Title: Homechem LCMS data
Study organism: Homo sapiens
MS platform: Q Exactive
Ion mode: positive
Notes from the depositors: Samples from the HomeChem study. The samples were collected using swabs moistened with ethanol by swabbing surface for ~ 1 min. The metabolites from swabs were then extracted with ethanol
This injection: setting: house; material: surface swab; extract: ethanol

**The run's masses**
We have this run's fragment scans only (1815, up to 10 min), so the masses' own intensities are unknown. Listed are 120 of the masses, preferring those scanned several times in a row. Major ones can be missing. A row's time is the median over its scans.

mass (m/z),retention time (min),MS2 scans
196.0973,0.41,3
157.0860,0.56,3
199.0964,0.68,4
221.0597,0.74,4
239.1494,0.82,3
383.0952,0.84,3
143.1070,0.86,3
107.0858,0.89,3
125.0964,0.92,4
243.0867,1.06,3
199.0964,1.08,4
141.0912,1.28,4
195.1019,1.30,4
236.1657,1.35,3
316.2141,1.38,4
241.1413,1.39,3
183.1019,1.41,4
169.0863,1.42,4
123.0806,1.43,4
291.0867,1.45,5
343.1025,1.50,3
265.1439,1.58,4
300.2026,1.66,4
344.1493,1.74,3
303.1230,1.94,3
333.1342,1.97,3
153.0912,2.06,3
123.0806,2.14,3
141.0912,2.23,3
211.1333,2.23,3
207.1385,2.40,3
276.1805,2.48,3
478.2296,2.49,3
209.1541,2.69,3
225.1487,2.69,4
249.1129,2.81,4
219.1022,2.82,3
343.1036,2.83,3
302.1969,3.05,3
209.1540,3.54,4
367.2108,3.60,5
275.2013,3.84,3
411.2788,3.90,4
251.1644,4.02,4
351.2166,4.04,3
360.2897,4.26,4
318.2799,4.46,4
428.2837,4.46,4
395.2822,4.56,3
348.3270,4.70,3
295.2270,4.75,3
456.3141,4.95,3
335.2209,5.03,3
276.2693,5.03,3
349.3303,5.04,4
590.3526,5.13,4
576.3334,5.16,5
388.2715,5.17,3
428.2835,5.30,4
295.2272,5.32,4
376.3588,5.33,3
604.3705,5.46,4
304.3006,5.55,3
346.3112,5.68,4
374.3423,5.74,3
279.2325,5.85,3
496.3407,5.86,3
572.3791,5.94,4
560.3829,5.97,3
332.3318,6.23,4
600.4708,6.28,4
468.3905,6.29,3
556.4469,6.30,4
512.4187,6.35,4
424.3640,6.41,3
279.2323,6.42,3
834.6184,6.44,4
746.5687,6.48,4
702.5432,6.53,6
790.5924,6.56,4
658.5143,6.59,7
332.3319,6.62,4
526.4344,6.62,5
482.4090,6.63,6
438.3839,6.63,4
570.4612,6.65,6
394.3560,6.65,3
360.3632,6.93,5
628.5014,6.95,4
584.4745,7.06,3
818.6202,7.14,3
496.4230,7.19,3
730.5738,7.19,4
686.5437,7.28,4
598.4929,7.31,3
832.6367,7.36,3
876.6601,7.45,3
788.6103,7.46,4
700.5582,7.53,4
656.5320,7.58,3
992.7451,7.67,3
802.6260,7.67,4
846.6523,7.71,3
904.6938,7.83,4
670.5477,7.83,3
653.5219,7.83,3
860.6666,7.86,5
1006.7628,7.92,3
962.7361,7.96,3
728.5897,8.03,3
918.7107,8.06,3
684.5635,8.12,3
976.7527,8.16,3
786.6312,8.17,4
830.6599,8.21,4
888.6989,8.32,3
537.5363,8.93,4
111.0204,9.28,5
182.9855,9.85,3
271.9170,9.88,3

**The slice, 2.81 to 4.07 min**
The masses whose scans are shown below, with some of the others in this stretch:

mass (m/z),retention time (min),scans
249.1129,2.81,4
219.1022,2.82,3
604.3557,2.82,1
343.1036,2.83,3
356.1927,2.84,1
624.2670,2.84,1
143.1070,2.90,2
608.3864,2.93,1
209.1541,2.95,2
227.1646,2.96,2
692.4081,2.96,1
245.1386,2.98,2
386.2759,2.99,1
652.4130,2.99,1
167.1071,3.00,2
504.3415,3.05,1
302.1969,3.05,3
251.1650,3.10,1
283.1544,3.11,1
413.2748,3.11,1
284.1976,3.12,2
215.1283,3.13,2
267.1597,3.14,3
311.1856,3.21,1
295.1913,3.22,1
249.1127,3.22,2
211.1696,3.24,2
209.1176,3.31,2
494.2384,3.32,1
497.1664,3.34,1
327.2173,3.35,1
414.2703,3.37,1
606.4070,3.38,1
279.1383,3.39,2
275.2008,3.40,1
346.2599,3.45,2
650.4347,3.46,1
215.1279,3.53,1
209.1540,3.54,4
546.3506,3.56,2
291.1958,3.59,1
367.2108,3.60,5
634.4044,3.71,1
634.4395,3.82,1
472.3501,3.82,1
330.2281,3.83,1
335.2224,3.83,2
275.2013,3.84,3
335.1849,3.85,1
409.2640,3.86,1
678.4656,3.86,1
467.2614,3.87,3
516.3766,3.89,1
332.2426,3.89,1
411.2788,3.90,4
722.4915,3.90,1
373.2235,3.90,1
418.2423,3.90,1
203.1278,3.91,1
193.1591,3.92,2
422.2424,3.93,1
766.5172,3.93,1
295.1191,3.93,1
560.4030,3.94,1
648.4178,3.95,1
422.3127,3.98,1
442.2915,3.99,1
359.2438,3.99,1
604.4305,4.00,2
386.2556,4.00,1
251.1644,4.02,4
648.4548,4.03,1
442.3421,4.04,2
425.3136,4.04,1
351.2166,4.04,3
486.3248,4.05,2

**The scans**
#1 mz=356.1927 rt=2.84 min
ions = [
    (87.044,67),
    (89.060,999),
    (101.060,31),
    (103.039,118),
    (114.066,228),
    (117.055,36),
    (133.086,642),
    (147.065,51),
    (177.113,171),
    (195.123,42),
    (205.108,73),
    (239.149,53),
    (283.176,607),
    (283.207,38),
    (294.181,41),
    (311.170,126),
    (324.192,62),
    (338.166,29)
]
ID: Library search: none. Ranked ion formulas (unconfirmed): C14H30NO9+ 0.44. Fragments with one fitting formula: 133.086 C6H13O3+, 114.066 C4H8N3O+, 103.039 C4H7O3+, 89.060 C4H9O2+, 87.044 C4H7O2+.

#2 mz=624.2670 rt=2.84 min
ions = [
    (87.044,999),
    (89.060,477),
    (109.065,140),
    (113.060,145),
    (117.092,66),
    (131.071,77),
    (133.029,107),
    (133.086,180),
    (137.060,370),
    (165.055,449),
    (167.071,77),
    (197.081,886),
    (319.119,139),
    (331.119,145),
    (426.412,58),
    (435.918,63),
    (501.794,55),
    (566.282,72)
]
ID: C30H42NO13+; most likely C30H38O13 as [M+NH4]+. No structure assigned. This scan alone may not settle the call.
Peak assignments: 87.044: C4H7O2+; 89.060: C4H9O2+; 109.065: C7H9O+; 113.060: C6H9O2+; 117.092: C6H13O2+; 131.071: C6H11O3+; 133.029: C8H5O2+; 133.086: C6H13O3+; 137.060: C8H9O2+; 165.055: C9H9O3+; 167.071: C9H11O3+; 197.081: C10H13O4+; 319.119: C17H19O6+; 331.119: C18H19O6+

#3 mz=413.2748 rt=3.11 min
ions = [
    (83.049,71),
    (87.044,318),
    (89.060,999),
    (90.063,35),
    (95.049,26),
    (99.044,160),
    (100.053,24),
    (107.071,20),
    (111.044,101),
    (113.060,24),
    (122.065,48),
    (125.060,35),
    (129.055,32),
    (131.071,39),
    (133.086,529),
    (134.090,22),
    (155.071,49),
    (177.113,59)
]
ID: Ion formula probably C19H41O9+.
Possible structures for C19H40O9 [M+H]+ (probability): CCCOCCOCCOCCOCCOCCOCCOCCOCCO: 15%; CC(C)OCCOCCOCCOCCOCCOCCOCCOCCO: 3%; something else: 82%
Peak assignments: 83.049: C5H7O+; 87.044: C4H7O2+; 89.060: C4H9O2+; 99.044: C5H7O2+; 111.044: C6H7O2+; 133.086: C6H13O3+; 155.071: C8H11O3+; 177.113: C8H17O4+

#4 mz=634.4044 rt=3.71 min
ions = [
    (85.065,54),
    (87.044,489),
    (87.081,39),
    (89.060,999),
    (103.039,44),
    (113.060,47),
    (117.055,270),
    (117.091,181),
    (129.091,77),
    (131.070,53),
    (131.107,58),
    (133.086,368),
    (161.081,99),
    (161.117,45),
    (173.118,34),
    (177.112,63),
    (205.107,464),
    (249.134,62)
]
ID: C28H60NO14+; most likely C28H56O14 as [M+NH4]+. No structure assigned.
Possible structures (probability): CC(C)(C)OC(=O)COCCOCCOCCOCCOCCOCCOCCOCCOCCOCCOCCO as [M+NH4]+: 10%; NCCOCCOCCOCCOCCOCCOCCOCCOCCOCCOCCOCCOCCOCCO as [M+H]+: 5%; C=COCCOCCOCCOCCOCCOCCOCCOCCOCCOCCOCCOCCOCCO as [M+NH4]+ (in silico): 5%; something else: 80%
Peak assignments: 85.065: C5H9O+; 87.044: C4H7O2+; 89.060: C4H9O2+; 103.039: C4H7O3+; 113.060: C6H9O2+; 117.055: C5H9O3+; 117.091: C6H13O2+; 129.091: C7H13O2+; 131.070: C6H11O3+; 131.107: C7H15O2+; 133.086: C6H13O3+; 161.081: C7H13O4+; 161.117: C8H17O3+; 177.112: C8H17O4+; 205.107: C9H17O5+; 249.134: C11H21O6+

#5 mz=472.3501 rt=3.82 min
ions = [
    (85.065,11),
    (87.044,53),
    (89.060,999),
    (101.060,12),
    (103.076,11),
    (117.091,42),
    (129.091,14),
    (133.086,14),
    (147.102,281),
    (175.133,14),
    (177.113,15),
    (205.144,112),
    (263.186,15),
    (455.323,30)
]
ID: C22H50NO9+; most likely C22H46O9 as [M+NH4]+. No structure assigned.
Possible structures for C22H46O9 [M+NH4]+ (probability): CC(CO)OCC(C)OCC(C)OCC(C)OCC(C)OCC(C)OCCOCCO (in silico): 14%; something else: 86%
Peak assignments: 87.044: C4H7O2+; 89.060: C4H9O2+; 117.091: C6H13O2+; 147.102: C7H15O3+; 205.144: C10H21O4+

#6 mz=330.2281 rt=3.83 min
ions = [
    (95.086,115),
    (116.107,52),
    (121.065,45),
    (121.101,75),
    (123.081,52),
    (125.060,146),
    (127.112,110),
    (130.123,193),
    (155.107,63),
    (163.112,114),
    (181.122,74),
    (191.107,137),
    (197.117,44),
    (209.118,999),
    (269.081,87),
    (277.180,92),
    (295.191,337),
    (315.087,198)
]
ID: C17H32NO5+; most likely C17H28O5 as [M+NH4]+. No structure assigned. Much of the strong signal is not assigned to this ion.

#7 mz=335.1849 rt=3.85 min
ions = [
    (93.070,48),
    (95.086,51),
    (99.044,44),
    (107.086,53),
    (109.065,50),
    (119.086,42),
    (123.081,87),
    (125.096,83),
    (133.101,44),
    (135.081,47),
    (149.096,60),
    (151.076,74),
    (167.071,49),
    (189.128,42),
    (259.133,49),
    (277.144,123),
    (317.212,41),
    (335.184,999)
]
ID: Ion formula probably C17H28NaO5+. This scan alone may not settle the call.
Peak assignments: 93.070: C7H9+; 95.086: C7H11+; 99.044: C5H7O2+; 107.086: C8H11+; 109.065: C7H9O+; 119.086: C9H11+; 123.081: C8H11O+; 125.096: C8H13O+; 133.101: C10H13+; 135.081: C9H11O+; 149.096: C10H13O+ loss of C7H15NaO4; 151.076: C9H11O2+ loss of C8H17NaO3; 167.071: C9H11O3+ loss of C8H17NaO2; 189.128: C13H17O+; 335.184: C17H28NaO5+ (precursor)

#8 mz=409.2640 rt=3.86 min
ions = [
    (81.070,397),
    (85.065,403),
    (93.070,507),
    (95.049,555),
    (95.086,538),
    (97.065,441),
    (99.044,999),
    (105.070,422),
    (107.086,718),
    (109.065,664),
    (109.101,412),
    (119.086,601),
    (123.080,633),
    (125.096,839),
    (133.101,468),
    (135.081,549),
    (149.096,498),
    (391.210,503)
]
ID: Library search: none. Ranked ion formulas (unconfirmed): C20H41O6S+ 0.41; C21H37N4O2S+ 0.24. Fragments with one fitting formula: 149.096 C10H13O+, 135.081 C9H11O+, 133.101 C10H13+, 125.096 C8H13O+, 123.080 C8H11O+, 119.086 C9H11+, 109.101 C8H13+, 109.065 C7H9O+, 107.086 C8H11+, 105.070 C8H9+, 99.044 C5H7O2+, 97.065 C6H9O+, 95.086 C7H11+, 95.049 C6H7O+, 93.070 C7H9+, 85.065 C5H9O+, 81.070 C6H9+.

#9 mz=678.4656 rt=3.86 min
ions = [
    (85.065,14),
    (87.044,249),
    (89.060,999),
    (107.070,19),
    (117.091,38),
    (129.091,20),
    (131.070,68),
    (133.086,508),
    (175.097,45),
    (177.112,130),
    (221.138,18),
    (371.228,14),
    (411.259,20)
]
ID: C31H68NO14+; most likely C31H64O14 as [M+NH4]+. No structure assigned. This scan alone may not settle the call.
Peak assignments: 87.044: C4H7O2+; 89.060: C4H9O2+; 131.070: C6H11O3+; 133.086: C6H13O3+; 175.097: C8H15O4+; 177.112: C8H17O4+

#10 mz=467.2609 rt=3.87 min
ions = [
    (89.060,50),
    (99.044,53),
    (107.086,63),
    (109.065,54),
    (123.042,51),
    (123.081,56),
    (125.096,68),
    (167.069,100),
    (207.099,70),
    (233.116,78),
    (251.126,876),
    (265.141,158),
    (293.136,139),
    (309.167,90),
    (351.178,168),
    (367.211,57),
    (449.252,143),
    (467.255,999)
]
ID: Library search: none. Ranked ion formulas (unconfirmed): C23H40NaO8+ 0.39. Fragments with one fitting formula: 125.096 C8H13O+, 123.081 C8H11O+, 109.065 C7H9O+, 107.086 C8H11+, 99.044 C5H7O2+, 89.060 C4H9O2+.

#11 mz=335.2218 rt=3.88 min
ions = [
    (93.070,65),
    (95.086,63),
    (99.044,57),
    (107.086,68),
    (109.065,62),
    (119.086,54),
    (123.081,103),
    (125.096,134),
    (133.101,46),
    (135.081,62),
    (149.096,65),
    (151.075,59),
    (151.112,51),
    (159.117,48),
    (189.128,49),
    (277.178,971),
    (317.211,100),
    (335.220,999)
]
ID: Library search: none. Formula: undetermined. Mass differences fit H2O to 317.211. Fragments with one fitting formula: 151.112 C10H15O+, 149.096 C10H13O+, 135.081 C9H11O+, 125.096 C8H13O+, 123.081 C8H11O+, 119.086 C9H11+, 109.065 C7H9O+, 107.086 C8H11+, 99.044 C5H7O2+, 95.086 C7H11+, 93.070 C7H9+.

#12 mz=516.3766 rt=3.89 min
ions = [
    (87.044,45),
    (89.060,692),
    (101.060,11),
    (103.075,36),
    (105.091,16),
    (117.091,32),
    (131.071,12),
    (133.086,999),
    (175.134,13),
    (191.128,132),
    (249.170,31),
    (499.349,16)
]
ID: Ion formula probably C24H54NO10+.
Possible structures for C24H50O10 [M+NH4]+ (probability): CC(CO)OCC(C)OCC(C)OCC(C)OCC(C)OCC(C)OCCOCCOCCO (in silico): 15%; something else: 85%
Peak assignments: 87.044: C4H7O2+; 89.060: C4H9O2+; 133.086: C6H13O3+; 191.128: C9H19O4+

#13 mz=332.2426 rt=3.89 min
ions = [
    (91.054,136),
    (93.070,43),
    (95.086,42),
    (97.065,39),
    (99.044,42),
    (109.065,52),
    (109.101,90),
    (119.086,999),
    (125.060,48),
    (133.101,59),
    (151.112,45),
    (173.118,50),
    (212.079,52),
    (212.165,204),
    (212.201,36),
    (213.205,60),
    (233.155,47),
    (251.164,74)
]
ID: Ion formula probably C17H34NO5+. This scan alone may not settle the call.
Peak assignments: 91.054: C7H7+; 93.070: C7H9+; 95.086: C7H11+; 99.044: C5H7O2+; 109.065: C7H9O+; 109.101: C8H13+; 119.086: C9H11+; 125.060: C7H9O2+; 133.101: C10H13+; 151.112: C10H15O+; 173.118: C9H17O3+ loss of C8H17NO2; 212.165: C12H22NO2+ loss of C5H12O3; 233.155: C15H21O2+; 251.164: C15H23O3+

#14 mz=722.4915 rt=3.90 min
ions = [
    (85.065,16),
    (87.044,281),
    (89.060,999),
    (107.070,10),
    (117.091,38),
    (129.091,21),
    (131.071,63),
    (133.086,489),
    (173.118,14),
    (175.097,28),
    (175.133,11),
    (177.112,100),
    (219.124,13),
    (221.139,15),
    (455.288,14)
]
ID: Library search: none. Formula: undetermined. Fragments with one fitting formula: 133.086 C6H13O3+, 131.071 C6H11O3+, 89.060 C4H9O2+, 87.044 C4H7O2+.

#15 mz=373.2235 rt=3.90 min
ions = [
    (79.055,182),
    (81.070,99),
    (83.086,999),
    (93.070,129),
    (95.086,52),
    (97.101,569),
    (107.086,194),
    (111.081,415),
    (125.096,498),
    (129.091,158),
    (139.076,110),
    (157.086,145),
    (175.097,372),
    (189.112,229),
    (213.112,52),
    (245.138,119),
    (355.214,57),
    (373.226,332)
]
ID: Ion formula probably C19H33O7+. This scan alone may not settle the call.
Peak assignments: 79.055: C6H7+; 81.070: C6H9+; 83.086: C6H11+; 93.070: C7H9+; 95.086: C7H11+; 97.101: C7H13+; 107.086: C8H11+; 111.081: C7H11O+; 125.096: C8H13O+; 129.091: C7H13O2+; 139.076: C8H11O2+; 157.086: C8H13O3+; 175.097: C8H15O4+ loss of C11H18O3; 189.112: C9H17O4+ loss of C10H16O3; 213.112: C11H17O4+ loss of C8H16O3; 245.138: C12H21O5+ loss of C7H12O2; 355.214: C19H31O6+ loss of H2O; 373.226: C19H33O7+ (precursor)

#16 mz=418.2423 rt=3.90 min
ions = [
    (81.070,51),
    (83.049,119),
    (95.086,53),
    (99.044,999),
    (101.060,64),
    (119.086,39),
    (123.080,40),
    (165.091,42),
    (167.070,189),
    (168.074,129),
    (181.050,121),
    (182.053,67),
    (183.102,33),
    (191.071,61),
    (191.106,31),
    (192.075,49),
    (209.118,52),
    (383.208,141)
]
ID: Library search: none. Formula: undetermined. Fragments with one fitting formula: 101.060 C5H9O2+, 99.044 C5H7O2+, 95.086 C7H11+, 83.049 C5H7O+, 81.070 C6H9+.

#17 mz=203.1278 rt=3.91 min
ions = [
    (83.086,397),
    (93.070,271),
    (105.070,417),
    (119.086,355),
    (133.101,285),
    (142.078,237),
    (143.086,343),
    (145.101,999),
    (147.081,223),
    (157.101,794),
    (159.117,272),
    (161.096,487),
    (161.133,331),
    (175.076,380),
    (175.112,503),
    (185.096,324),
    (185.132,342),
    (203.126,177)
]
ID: Ion formula probably C10H19O4+. This scan alone may not settle the call. Much of the strong signal is not assigned to this ion.

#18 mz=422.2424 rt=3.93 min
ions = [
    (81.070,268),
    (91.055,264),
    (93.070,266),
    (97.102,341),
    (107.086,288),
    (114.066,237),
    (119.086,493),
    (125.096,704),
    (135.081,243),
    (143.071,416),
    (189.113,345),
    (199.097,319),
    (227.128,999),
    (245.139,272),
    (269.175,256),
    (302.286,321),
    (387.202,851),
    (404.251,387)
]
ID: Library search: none. Formula: undetermined. Fragments with one fitting formula: 143.071 C7H11O3+, 135.081 C9H11O+, 125.096 C8H13O+, 119.086 C9H11+, 114.066 C4H8N3O+, 107.086 C8H11+, 97.102 C7H13+, 93.070 C7H9+, 91.055 C7H7+, 81.070 C6H9+.

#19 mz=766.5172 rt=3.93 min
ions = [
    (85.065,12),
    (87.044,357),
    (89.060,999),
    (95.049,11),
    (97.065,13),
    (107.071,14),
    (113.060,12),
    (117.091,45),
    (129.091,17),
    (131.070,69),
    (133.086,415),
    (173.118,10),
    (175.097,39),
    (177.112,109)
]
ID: C35H76NO16+; most likely C35H72O16 as [M+NH4]+. No structure assigned. Likely class: Organooxygen compounds.
Peak assignments: 87.044: C4H7O2+; 89.060: C4H9O2+; 117.091: C6H13O2+; 131.070: C6H11O3+; 133.086: C6H13O3+; 177.112: C8H17O4+

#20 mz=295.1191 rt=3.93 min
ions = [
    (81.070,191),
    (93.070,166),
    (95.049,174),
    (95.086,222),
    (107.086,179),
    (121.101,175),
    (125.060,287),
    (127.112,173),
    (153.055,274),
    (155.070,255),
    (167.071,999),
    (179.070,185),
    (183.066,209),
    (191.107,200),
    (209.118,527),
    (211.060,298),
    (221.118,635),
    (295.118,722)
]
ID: Ion formula probably C15H19O6+.
Possible structures for C15H18O6 [M+H]+ (probability): Tutin, C=C(C)C1C2OC(=O)C1C1(O)C3OC3C3(CO3)C1(C)C2O: 12%; Corianin, C=C(C)C1C2OC(=O)C1C1(O)C3OC3C3(O)COC2C31C: 4%; something else: 84%
Peak assignments: 81.070: C6H9+; 93.070: C7H9+; 95.049: C6H7O+; 95.086: C7H11+; 107.086: C8H11+ loss of C7H8O6; 121.101: C9H13+ loss of C6H6O6; 125.060: C7H9O2+ loss of C8H10O4; 127.112: C8H15O+ loss of C7H4O5; 153.055: C8H9O3+ loss of C7H10O3; 155.070: C8H11O3+ loss of C7H8O3; 167.071: C9H11O3+ loss of C6H8O3; 179.070: C10H11O3+ loss of C5H8O3; 183.066: C9H11O4+ loss of C6H8O2; 191.107: C12H15O2+ loss of C3H4O4; 209.118: C12H17O3+ loss of C3H2O3; 211.060: C10H11O5+ loss of C5H8O; 221.118: C13H17O3+ loss of C2H2O3; 295.118: C15H19O6+ (precursor)

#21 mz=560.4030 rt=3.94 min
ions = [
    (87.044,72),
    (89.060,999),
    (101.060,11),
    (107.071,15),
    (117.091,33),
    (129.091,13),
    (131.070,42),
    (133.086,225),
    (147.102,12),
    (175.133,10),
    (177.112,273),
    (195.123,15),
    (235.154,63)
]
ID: C26H58NO11+; most likely C26H54O11 as [M+NH4]+. No structure assigned. Likely class: Organooxygen compounds.
Possible structures for C26H54O11 [M+NH4]+ (probability): CC(CO)OCC(C)OCC(C)OCC(C)OCC(C)OCC(C)OCCOCCOCCOCCO (in silico): 12%; CC(O)COC(C)COC(C)COC(C)COC(C)COC(C)COCCOCCOCCOCCO (in silico): 4%; something else: 84%
Peak assignments: 87.044: C4H7O2+; 89.060: C4H9O2+; 131.070: C6H11O3+; 133.086: C6H13O3+; 177.112: C8H17O4+; 235.154: C11H23O5+

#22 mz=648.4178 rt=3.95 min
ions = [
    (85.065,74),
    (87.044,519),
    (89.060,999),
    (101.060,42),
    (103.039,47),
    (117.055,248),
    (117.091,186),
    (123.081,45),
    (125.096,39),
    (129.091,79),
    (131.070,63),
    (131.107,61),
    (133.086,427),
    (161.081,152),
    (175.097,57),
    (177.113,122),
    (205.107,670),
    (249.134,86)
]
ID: C29H62NO14+; most likely C29H58O14 as [M+NH4]+. No structure assigned. This scan alone may not settle the call.
Possible structures for C29H58O14 [M+NH4]+ (probability): COCCOCCOCCOCCOCCOCCOCCOCCOCCOCCOCCOCC(=O)OC(C)(C)C: 28%; COC(=O)CCOCCOCCOCCOCCOCCOCCOCCOCCOCCOCCOCCOC(C)C: 8%; something else: 64%
Peak assignments: 85.065: C5H9O+; 87.044: C4H7O2+; 89.060: C4H9O2+; 101.060: C5H9O2+; 103.039: C4H7O3+; 117.055: C5H9O3+; 117.091: C6H13O2+; 123.081: C8H11O+; 129.091: C7H13O2+; 131.070: C6H11O3+; 131.107: C7H15O2+; 133.086: C6H13O3+; 161.081: C7H13O4+; 175.097: C8H15O4+; 177.113: C8H17O4+; 205.107: C9H17O5+; 249.134: C11H21O6+

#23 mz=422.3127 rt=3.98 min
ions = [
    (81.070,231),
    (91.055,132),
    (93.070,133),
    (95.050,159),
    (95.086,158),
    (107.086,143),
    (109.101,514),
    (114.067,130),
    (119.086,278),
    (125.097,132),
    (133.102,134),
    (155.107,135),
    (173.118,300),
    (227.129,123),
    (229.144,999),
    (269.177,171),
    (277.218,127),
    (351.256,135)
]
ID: C21H44NO7+; most likely C21H40O7 as [M+NH4]+. No structure assigned. Likely class: Fatty Acyls.
Peak assignments: 81.070: C6H9+; 91.055: C7H7+; 93.070: C7H9+; 95.050: C6H7O+; 95.086: C7H11+; 107.086: C8H11+; 109.101: C8H13+; 119.086: C9H11+; 125.097: C8H13O+; 133.102: C10H13+; 155.107: C9H15O2+; 173.118: C9H17O3+; 229.144: C12H21O4+; 277.218: C18H29O2+

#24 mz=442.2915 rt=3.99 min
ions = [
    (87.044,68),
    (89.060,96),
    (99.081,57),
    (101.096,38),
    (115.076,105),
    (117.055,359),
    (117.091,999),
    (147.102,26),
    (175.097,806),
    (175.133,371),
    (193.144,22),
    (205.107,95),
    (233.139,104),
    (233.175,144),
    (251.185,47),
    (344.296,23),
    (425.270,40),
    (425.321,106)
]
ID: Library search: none. Formula: undetermined. Fragments with one fitting formula: 117.091 C6H13O2+, 117.055 C5H9O3+, 115.076 C6H11O2+, 99.081 C6H11O+, 89.060 C4H9O2+, 87.044 C4H7O2+.

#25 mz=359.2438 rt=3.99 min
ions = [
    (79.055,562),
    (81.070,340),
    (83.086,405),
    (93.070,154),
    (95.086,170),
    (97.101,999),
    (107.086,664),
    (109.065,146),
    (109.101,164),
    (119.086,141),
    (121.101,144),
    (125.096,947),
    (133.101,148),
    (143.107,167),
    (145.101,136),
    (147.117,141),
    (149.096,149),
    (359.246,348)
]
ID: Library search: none. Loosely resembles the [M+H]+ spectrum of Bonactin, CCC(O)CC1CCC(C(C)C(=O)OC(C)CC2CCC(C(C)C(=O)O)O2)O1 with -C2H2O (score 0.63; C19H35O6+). Ranked ion formulas (unconfirmed): C19H35O6+ 0.87. Top candidate: [M+H]+ of C19H34O6. Under C19H35O6+: peaks explained: 149.096 C10H13O+, 147.117 C11H15+, 145.101 C11H13+, 143.107 C8H15O2+, 133.101 C10H13+, 125.096 C8H13O+, 121.101 C9H13+, 119.086 C9H11+, 109.101 C8H13+, 109.065 C7H9O+, 107.086 C8H11+, 97.101 C7H13+, 95.086 C7H11+, 93.070 C7H9+, 83.086 C6H11+, 81.070 C6H9+, 79.055 C6H7+.

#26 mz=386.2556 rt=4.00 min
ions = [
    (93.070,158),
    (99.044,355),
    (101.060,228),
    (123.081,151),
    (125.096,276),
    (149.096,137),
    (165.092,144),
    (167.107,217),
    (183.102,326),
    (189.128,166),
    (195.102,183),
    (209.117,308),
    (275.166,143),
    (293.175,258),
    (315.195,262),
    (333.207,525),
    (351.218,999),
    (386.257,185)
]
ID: Ion formula probably C20H36NO6+.
Peak assignments: 93.070: C7H9+; 99.044: C5H7O2+; 101.060: C5H9O2+; 123.081: C8H11O+; 125.096: C8H13O+; 149.096: C10H13O+; 165.092: C10H13O2+; 167.107: C10H15O2+; 183.102: C10H15O3+; 189.128: C13H17O+; 195.102: C11H15O3+ loss of C9H21NO3; 209.117: C12H17O3+ loss of C8H19NO3; 293.175: C17H25O4+; 315.195: C20H27O3+; 333.207: C20H29O4+ loss of 2 H2O + NH3; 351.218: C20H31O5+ loss of H2O + NH3; 386.257: C20H36NO6+ (precursor)

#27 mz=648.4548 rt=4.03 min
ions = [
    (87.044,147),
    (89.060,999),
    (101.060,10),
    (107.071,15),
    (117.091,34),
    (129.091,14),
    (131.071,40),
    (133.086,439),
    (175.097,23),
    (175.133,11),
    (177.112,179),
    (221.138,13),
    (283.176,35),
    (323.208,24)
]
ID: C30H66NO13+; most likely C30H62O13 as [M+NH4]+. No structure assigned.
Possible structures for C30H62O13 [M+NH4]+ (probability): CC(CO)OCC(C)OCC(C)OCC(C)OCC(C)OCC(C)OCCOCCOCCOCCOCCOCCO (in silico): 10%; CCCCCCOCCOCCOCCOCCOCCOCCOCCOCCOCCOCCOCCOCCO: 3%; something else: 87%
Peak assignments: 87.044: C4H7O2+; 89.060: C4H9O2+; 133.086: C6H13O3+; 177.112: C8H17O4+

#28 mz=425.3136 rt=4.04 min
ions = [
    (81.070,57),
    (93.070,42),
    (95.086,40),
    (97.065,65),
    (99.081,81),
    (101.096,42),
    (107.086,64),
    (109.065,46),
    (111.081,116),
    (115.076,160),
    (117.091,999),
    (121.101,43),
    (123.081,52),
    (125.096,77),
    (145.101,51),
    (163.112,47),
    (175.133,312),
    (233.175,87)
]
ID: Likely PPG (7), CC(O)COC(C)COC(C)COC(C)COC(C)COC(C)COC(C)CO or a close isomer (C21H44O8, [M+H]+). Likely class: Organooxygen compounds.
Possible structures for C21H44O8 [M+H]+ (probability): PPG (7), CC(O)COC(C)COC(C)COC(C)COC(C)COC(C)COC(C)CO: 42%; CC(O)C(C)OCC(COC(C)C(C)O)(COC(C)C(C)O)C(O)C(C)C(C)O: 4%; OCCCOCCCOCCCOCCCOCCCOCCCOCCCO: 3%; something else: 51%
Peak assignments: 81.070: C6H9+; 93.070: C7H9+; 95.086: C7H11+; 97.065: C6H9O+; 99.081: C6H11O+; 101.096: C6H13O+; 107.086: C8H11+; 109.065: C7H9O+; 111.081: C7H11O+; 115.076: C6H11O2+; 117.091: C6H13O2+; 121.101: C9H13+; 123.081: C8H11O+; 125.096: C8H13O+; 145.101: C11H13+; 163.112: C11H15O+; 175.133: C9H19O3+; 233.175: C12H25O4+ loss of C9H20O4

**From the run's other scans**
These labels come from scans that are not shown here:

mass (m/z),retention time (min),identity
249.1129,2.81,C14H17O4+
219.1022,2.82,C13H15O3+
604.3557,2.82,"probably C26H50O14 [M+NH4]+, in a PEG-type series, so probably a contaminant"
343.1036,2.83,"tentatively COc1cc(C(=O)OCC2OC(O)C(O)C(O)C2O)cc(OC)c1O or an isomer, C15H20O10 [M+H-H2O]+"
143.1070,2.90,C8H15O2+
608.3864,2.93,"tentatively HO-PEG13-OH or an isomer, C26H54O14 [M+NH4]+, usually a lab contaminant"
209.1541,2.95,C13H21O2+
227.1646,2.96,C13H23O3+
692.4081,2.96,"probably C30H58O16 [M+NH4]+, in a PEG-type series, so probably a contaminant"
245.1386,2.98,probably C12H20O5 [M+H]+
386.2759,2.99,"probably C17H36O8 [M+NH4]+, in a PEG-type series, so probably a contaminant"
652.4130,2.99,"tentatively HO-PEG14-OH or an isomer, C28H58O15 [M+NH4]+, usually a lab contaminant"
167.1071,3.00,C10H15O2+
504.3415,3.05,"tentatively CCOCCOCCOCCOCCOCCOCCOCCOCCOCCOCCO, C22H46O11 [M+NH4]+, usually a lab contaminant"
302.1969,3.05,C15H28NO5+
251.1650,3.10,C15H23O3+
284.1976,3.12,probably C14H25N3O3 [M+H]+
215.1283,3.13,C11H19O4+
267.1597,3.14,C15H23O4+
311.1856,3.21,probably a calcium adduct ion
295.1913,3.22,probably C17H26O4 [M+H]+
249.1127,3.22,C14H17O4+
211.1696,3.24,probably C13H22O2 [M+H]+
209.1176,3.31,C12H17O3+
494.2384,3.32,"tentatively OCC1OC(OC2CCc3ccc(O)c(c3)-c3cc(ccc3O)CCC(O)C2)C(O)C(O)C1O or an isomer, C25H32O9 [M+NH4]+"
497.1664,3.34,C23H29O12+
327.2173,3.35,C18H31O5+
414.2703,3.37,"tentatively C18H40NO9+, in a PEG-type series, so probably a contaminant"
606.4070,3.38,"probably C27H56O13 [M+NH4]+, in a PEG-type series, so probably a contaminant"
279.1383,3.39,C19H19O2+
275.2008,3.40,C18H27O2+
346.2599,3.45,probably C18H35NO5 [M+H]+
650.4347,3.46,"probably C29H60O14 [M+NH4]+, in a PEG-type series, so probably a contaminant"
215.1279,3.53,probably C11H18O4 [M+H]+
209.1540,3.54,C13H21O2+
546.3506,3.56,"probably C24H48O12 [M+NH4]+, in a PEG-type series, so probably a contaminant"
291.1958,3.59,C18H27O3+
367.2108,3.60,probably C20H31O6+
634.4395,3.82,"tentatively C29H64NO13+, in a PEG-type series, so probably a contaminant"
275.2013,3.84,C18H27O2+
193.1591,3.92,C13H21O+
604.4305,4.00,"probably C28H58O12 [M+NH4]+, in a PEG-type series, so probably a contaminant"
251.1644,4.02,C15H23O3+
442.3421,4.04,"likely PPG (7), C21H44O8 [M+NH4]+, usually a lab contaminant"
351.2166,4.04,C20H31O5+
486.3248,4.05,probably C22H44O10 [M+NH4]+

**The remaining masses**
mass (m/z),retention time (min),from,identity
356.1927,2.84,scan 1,no label
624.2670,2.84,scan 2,probably C30H38O13 [M+NH4]+
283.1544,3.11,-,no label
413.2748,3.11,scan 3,tentatively C19H41O9+
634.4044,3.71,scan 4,"probably C28H56O14 [M+NH4]+, in a PEG-type series, so probably a contaminant"
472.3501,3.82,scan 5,"probably C22H46O9 [M+NH4]+, in a PEG-type series, so probably a contaminant"
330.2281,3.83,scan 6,probably C17H28O5 [M+NH4]+ (the spectrum may be mixed)
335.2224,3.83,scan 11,no label
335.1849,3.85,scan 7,tentatively C17H28NaO5+
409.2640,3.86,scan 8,no label
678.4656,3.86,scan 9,"probably C31H64O14 [M+NH4]+, in a PEG-type series, so probably a contaminant"
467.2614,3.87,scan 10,no label
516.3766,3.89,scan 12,"tentatively C24H54NO10+, in a PEG-type series, so probably a contaminant"
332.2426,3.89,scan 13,tentatively C17H34NO5+
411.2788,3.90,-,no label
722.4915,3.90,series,"probably a PEG-type polymer or detergent, one of a series with steps of C2H4O"
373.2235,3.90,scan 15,tentatively C19H33O7+
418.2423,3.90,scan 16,no label
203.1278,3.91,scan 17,tentatively C10H19O4+ (the spectrum may be mixed)
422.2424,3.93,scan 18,no label
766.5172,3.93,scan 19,"probably C35H72O16 [M+NH4]+, in a PEG-type series, so probably a contaminant"
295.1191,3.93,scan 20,tentatively C15H19O6+
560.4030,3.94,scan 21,"probably C26H54O11 [M+NH4]+, in a PEG-type series, so probably a contaminant"
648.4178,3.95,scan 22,"probably C29H58O14 [M+NH4]+, in a PEG-type series, so probably a contaminant"
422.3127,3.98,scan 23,probably C21H40O7 [M+NH4]+
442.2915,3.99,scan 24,no label
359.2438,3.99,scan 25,no label
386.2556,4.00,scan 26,tentatively C20H36NO6+
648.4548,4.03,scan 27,"probably C30H62O13 [M+NH4]+, in a PEG-type series, so probably a contaminant"
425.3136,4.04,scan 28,"likely PPG (7) or an isomer, C21H44O8 [M+H]+, usually a lab contaminant"